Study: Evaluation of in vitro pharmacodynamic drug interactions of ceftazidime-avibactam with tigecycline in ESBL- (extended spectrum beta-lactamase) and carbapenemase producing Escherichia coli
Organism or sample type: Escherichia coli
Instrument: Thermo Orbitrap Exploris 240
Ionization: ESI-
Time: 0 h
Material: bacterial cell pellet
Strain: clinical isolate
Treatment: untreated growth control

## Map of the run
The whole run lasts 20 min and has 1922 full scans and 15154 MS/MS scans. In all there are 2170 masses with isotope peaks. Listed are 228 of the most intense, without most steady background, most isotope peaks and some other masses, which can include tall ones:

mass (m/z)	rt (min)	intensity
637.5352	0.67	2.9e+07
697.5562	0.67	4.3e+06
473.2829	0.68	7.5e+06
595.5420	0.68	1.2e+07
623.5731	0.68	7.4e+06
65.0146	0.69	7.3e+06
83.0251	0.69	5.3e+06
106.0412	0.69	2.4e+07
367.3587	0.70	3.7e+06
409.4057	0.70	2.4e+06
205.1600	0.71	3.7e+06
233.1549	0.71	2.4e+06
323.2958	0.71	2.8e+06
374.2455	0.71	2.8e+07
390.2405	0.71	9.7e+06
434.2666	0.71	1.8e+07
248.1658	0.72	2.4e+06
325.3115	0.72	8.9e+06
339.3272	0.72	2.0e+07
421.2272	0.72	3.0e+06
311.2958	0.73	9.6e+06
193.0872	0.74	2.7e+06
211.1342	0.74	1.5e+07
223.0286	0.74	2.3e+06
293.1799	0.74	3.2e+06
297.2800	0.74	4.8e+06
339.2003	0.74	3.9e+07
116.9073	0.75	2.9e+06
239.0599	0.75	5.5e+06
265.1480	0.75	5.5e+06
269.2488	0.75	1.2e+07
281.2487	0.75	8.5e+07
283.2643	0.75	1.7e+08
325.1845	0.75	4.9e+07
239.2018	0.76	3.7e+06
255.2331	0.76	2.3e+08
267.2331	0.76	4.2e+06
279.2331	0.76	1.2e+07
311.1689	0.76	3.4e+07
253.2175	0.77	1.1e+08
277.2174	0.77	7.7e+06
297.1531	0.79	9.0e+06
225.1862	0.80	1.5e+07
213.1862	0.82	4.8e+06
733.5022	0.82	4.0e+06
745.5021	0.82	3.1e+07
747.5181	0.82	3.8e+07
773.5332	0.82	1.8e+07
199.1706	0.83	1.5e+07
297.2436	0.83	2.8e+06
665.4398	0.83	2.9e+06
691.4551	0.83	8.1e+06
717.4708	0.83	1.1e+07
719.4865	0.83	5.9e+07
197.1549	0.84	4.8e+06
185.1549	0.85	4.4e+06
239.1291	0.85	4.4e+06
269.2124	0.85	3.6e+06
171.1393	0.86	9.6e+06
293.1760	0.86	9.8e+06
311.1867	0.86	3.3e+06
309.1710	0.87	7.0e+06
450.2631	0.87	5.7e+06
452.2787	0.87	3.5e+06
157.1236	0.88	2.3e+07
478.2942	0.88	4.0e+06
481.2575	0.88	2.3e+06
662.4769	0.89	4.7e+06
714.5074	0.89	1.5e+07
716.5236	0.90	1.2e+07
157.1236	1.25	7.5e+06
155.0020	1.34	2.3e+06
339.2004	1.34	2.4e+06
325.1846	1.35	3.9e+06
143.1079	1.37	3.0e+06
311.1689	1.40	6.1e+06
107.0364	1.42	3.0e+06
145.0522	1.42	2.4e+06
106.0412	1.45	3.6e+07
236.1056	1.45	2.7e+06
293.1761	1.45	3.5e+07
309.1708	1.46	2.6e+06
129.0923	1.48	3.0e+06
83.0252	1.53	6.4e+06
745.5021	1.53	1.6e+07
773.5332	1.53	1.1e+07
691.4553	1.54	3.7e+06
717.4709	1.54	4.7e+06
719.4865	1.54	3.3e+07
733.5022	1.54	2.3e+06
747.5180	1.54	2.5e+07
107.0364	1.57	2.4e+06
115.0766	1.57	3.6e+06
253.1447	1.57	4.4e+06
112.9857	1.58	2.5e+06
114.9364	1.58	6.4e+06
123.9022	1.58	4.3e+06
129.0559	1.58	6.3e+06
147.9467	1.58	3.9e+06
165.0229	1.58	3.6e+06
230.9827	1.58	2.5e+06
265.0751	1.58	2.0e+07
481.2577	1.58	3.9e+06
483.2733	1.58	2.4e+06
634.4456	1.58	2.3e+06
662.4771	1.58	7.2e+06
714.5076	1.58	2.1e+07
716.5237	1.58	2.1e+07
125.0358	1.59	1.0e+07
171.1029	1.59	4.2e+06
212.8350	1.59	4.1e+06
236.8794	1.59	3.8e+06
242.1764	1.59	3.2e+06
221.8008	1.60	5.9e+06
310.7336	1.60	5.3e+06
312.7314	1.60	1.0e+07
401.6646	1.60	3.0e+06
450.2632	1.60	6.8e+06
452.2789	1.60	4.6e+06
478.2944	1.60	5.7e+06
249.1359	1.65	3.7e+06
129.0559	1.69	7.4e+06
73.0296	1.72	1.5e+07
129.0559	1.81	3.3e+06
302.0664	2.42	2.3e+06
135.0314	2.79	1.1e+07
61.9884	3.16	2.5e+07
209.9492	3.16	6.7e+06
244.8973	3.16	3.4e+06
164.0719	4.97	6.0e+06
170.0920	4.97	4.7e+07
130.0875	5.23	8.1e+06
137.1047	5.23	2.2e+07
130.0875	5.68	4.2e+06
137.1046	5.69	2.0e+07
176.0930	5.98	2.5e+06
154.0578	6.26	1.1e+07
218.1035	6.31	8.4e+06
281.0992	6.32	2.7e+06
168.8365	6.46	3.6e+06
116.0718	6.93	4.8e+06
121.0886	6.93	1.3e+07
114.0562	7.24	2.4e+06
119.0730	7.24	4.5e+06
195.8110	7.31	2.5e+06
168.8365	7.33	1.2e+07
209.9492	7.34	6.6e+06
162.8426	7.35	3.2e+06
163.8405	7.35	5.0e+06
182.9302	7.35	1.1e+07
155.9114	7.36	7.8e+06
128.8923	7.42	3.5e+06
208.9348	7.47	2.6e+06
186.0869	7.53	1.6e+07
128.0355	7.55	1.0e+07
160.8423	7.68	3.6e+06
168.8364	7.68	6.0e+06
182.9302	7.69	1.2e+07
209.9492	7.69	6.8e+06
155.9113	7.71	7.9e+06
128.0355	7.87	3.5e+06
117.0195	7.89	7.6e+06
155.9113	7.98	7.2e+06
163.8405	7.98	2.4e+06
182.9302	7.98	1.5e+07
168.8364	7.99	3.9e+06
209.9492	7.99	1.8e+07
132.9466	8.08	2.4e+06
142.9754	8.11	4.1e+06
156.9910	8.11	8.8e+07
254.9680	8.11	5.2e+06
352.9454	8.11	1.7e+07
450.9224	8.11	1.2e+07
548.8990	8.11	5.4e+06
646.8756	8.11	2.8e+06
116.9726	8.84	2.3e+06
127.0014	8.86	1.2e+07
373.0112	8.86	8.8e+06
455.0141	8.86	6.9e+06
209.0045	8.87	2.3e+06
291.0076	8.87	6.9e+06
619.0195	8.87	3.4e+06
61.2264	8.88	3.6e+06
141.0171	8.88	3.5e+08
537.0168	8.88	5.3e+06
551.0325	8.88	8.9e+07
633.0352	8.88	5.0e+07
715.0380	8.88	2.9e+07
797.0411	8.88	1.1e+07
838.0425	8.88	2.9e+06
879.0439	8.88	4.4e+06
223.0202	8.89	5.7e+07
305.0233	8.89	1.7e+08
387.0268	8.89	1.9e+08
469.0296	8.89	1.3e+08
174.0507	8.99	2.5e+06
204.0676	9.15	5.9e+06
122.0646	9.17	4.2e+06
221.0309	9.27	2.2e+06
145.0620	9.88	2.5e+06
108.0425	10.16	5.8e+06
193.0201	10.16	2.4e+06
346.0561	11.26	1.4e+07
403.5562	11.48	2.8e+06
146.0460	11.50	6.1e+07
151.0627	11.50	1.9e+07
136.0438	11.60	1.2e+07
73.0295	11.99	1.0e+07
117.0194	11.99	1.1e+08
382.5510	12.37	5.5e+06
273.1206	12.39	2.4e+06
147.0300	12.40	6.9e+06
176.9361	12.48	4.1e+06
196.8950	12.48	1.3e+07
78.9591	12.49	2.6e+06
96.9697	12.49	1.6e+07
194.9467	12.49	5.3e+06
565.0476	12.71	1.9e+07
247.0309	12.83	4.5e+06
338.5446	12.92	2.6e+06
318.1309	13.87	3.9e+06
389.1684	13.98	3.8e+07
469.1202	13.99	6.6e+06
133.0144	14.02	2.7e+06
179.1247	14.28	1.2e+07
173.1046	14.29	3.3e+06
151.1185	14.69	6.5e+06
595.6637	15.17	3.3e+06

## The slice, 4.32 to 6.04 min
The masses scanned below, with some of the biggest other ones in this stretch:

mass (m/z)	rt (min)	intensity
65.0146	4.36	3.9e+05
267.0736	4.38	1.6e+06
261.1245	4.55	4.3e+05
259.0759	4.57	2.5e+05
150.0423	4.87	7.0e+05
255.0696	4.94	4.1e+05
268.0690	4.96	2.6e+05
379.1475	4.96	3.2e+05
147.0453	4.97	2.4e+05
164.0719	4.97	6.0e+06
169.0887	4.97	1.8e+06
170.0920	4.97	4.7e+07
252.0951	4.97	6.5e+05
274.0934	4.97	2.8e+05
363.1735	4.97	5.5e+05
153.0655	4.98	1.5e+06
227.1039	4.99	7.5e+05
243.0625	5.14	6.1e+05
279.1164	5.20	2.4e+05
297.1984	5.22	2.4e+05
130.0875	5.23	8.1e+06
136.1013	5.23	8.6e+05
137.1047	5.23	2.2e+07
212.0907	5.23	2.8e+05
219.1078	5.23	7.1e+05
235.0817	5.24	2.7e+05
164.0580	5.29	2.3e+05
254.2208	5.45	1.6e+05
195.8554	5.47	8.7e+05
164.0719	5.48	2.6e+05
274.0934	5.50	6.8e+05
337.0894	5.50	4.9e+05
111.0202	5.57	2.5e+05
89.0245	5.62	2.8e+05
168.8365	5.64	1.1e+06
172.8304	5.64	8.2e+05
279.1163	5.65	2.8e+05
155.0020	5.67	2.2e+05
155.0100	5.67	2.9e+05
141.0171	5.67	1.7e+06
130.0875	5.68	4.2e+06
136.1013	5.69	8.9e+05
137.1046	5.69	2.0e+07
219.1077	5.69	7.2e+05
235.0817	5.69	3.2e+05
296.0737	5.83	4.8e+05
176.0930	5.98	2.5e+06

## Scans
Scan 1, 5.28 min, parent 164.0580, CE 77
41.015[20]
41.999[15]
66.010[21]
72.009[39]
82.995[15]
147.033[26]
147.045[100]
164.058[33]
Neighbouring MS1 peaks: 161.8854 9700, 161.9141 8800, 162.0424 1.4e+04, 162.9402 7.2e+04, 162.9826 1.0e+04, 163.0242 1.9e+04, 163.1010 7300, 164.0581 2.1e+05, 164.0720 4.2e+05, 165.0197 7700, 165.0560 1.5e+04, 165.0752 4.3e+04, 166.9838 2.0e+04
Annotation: Ion C6H6N5O-, likely [M-H]- of C6H7N5O; structure open. The spectrum may be mixed.

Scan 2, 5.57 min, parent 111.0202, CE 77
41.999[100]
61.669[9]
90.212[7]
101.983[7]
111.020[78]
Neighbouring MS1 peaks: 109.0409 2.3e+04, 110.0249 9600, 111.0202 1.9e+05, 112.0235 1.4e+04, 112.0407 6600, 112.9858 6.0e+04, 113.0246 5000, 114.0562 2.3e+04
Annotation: Composition C4H3N2O2-; not identified further. A better scan would help confirm this. (p = 0.98).
Peaks: 41.999: CNO- (loss of C3H3NO); 111.020: C4H3N2O2- precursor

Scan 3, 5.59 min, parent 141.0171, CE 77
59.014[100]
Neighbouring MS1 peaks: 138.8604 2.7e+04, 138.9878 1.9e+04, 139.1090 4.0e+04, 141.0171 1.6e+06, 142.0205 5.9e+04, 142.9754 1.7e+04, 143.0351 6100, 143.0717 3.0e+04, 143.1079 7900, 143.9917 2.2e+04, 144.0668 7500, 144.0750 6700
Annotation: Best ion formula, uncertain: C4H6NaO4-. This ion alone may not settle the call. (p = 0.88).
Peaks: 59.014: C2H3O2- (loss of C2H3NaO2)

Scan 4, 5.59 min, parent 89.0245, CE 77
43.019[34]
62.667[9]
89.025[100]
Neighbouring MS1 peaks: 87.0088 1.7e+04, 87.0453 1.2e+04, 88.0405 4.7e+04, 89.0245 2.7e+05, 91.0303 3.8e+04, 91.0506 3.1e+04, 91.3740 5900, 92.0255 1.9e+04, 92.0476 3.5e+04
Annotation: Composition C3H5O3-; not identified further. A better scan would help confirm this. (p = 0.98).
Peaks: 43.019: C2H3O- (loss of CH2O2); 89.025: C3H5O3- precursor

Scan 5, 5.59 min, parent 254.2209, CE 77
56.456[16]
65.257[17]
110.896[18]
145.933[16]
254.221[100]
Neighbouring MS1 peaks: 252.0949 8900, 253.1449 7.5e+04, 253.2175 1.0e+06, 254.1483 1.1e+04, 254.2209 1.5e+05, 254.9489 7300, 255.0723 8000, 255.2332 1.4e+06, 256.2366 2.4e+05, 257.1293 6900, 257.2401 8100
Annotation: Composition C16H29O2-; not identified further. What was isolated is the M+1 isotope of that ion.

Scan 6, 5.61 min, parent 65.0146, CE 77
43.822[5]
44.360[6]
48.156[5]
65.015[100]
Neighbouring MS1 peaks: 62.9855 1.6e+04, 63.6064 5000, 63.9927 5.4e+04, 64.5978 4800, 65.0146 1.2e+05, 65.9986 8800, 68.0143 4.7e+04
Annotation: Composition C3HN2-; not identified further. A better scan would help confirm this.

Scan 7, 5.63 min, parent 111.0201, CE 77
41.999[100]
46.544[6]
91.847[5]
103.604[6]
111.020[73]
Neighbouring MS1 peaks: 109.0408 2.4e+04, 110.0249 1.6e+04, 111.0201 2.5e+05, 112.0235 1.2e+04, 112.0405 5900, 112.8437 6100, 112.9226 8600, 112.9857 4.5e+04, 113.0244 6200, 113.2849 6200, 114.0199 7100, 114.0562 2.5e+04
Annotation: Composition C4H3N2O2-; not identified further. A better scan would help confirm this. (p = 0.98).
Peaks: 41.999: CNO- (loss of C3H3NO); 111.020: C4H3N2O2- precursor

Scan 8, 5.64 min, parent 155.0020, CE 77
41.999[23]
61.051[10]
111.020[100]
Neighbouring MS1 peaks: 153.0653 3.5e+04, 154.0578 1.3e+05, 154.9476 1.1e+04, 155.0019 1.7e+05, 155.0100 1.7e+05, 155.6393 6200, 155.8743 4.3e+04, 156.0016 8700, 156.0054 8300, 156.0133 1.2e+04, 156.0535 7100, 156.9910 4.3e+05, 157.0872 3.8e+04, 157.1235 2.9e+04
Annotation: Best ion formula, uncertain: C3H7O5S-. This ion alone may not settle the call. Some main peaks are unassigned, so the spectrum may be mixed. The spectrum may be mixed.

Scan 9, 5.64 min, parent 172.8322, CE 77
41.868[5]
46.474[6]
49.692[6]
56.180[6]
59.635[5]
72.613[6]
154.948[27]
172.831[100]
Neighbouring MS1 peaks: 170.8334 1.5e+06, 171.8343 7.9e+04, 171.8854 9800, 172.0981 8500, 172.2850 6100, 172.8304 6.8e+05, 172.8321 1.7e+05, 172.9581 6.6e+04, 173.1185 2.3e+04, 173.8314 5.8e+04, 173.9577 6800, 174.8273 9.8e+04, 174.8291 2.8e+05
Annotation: Likely inorganic or metal-containing ion. A better scan would help confirm this. (p = 0.78)

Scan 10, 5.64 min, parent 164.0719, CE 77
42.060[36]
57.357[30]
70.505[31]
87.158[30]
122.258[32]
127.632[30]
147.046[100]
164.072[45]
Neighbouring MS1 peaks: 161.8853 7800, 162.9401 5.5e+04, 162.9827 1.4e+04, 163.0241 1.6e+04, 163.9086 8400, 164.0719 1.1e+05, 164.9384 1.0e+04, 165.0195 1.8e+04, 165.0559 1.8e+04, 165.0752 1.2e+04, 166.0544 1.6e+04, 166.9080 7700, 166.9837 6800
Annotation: Composition C9H10NO2-; not identified further. A better scan would help confirm this. Some main peaks are unassigned, so the spectrum may be mixed.

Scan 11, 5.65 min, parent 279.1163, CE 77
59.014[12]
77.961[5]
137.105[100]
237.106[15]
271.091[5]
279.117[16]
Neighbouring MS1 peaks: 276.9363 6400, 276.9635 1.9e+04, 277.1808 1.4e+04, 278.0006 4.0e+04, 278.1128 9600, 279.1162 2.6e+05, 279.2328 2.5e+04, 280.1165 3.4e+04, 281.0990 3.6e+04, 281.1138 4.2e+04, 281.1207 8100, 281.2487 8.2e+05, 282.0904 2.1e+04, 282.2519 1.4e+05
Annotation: Losses from the precursor: C2H2O to 237.106.

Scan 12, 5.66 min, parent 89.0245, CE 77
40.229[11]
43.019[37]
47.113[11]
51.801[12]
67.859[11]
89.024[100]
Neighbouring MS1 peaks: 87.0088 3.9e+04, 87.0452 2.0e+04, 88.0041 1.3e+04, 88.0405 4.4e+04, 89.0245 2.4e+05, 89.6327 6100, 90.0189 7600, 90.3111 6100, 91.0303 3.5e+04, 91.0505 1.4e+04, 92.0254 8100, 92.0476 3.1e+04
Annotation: Composition C3H5O3-; not identified further. A better scan would help confirm this.

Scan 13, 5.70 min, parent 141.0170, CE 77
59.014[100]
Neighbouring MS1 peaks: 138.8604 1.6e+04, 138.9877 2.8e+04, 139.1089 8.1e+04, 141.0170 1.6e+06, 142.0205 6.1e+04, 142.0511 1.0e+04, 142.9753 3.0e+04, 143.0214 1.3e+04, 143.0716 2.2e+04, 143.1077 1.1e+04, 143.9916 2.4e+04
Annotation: Best ion formula, uncertain: C4H6NaO4-. This ion alone may not settle the call. (p = 0.83).
Peaks: 59.014: C2H3O2- (loss of C2H3NaO2)

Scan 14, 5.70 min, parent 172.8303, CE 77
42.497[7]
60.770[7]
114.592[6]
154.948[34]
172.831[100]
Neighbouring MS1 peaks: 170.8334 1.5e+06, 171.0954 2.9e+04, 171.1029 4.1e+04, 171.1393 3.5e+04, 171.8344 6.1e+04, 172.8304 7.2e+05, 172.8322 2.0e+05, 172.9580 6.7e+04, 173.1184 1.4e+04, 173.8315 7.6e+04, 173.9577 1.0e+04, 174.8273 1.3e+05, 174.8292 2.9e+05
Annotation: Likely inorganic or metal-containing ion. A better scan would help confirm this. (p = 0.78)

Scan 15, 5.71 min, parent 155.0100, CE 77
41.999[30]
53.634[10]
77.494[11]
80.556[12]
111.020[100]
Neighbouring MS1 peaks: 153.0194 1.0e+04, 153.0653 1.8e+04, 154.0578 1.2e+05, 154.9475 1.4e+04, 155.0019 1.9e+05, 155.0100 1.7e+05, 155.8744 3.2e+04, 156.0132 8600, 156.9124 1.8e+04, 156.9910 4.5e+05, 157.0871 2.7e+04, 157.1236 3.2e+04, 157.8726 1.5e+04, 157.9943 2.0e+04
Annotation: Ion C5H3N2O4-, likely [M-H]- of C5H4N2O4; structure open. (p = 0.99) The spectrum may be mixed.
Candidates for C5H4N2O4 [M-H]-, with the chance of each: Orotic acid, O=C(O)c1cc(O)nc(O)n1, p=0.36; none of these, p=0.64
Peaks: 41.999: CNO-; 111.020: C4H3N2O2- (loss of CO2)

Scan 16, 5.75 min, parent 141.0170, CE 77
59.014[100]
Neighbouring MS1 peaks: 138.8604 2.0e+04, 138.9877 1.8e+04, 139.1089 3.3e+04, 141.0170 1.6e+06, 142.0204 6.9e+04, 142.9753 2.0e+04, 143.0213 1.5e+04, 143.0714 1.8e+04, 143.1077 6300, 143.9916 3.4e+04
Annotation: Best ion formula, uncertain: C4H6NaO4-. This ion alone may not settle the call. (p = 0.85).
Peaks: 59.014: C2H3O2- (loss of C2H3NaO2)

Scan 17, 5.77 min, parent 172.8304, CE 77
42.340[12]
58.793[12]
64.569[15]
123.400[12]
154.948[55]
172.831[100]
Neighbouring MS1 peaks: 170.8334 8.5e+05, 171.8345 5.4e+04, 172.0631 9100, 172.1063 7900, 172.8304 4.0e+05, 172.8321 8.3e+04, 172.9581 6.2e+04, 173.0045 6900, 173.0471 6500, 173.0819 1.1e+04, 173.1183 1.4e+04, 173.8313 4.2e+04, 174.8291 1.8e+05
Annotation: Likely inorganic or metal-containing ion. A better scan would help confirm this. (p = 0.78)

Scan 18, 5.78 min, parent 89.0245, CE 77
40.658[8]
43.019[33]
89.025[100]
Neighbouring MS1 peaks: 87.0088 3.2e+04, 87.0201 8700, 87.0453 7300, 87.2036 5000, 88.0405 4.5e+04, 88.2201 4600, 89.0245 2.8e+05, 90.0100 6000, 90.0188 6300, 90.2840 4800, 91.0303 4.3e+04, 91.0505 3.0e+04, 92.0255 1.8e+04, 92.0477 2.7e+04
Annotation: Composition C3H5O3-; not identified further. A better scan would help confirm this. (p = 0.98).
Peaks: 43.019: C2H3O- (loss of CH2O2); 89.025: C3H5O3- precursor

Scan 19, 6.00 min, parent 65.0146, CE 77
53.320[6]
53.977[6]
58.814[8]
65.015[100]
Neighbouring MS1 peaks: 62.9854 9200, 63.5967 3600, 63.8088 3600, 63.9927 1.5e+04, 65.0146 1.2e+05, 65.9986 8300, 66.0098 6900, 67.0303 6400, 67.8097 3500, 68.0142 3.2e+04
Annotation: Composition C3HN2-; not identified further. A better scan would help confirm this.

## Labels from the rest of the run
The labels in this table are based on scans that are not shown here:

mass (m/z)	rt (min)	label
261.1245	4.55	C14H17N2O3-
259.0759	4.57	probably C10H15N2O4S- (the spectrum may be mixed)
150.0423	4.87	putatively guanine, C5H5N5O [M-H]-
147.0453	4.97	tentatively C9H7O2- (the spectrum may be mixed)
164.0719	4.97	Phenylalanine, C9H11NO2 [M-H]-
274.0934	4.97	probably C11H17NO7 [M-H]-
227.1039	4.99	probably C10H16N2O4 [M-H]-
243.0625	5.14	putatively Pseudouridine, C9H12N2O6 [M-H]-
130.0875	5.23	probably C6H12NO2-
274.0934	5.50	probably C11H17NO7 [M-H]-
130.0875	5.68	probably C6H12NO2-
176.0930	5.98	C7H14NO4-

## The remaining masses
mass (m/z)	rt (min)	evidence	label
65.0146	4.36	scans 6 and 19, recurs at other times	probably C3HN2- (perhaps background, or a peak's tail)
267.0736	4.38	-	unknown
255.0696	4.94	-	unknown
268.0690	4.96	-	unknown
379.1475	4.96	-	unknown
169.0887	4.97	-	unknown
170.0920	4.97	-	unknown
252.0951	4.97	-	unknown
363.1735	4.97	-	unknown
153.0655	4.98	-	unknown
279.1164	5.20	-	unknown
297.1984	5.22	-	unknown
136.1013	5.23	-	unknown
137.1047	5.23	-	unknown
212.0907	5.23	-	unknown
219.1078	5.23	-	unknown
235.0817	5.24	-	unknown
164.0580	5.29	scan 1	probably C6H7N5O [M-H]- (the spectrum may be mixed)
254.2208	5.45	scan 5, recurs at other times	perhaps an isotope peak of C16H29O2- (perhaps background, or a peak's tail)
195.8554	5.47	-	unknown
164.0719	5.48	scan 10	probably C9H10NO2- (the spectrum may be mixed)
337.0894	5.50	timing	probably [M+NO3]- of the molecule that gives 274.0934 (C11H17NO7)
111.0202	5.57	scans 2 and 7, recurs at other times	probably C4H3N2O2- (perhaps background, or a peak's tail)
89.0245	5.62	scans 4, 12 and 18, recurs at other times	probably C3H5O3- (perhaps background, or a peak's tail)
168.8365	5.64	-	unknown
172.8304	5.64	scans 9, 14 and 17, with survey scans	probably an isotope peak of 170.8335
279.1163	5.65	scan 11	unknown
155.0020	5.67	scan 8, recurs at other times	tentatively C3H7O5S- (the spectrum may be mixed) (perhaps background, or a peak's tail)
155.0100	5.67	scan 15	probably C5H4N2O4 [M-H]- (the spectrum may be mixed)
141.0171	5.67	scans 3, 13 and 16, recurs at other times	tentatively C4H6NaO4- (perhaps background, or a peak's tail)
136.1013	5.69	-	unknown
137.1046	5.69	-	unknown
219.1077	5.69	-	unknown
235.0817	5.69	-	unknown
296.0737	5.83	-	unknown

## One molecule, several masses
- At 5.50 min, 2 masses probably come from one molecule, C11H17NO7: 274.0934 [M-H]- and 337.0894 [M+NO3]-.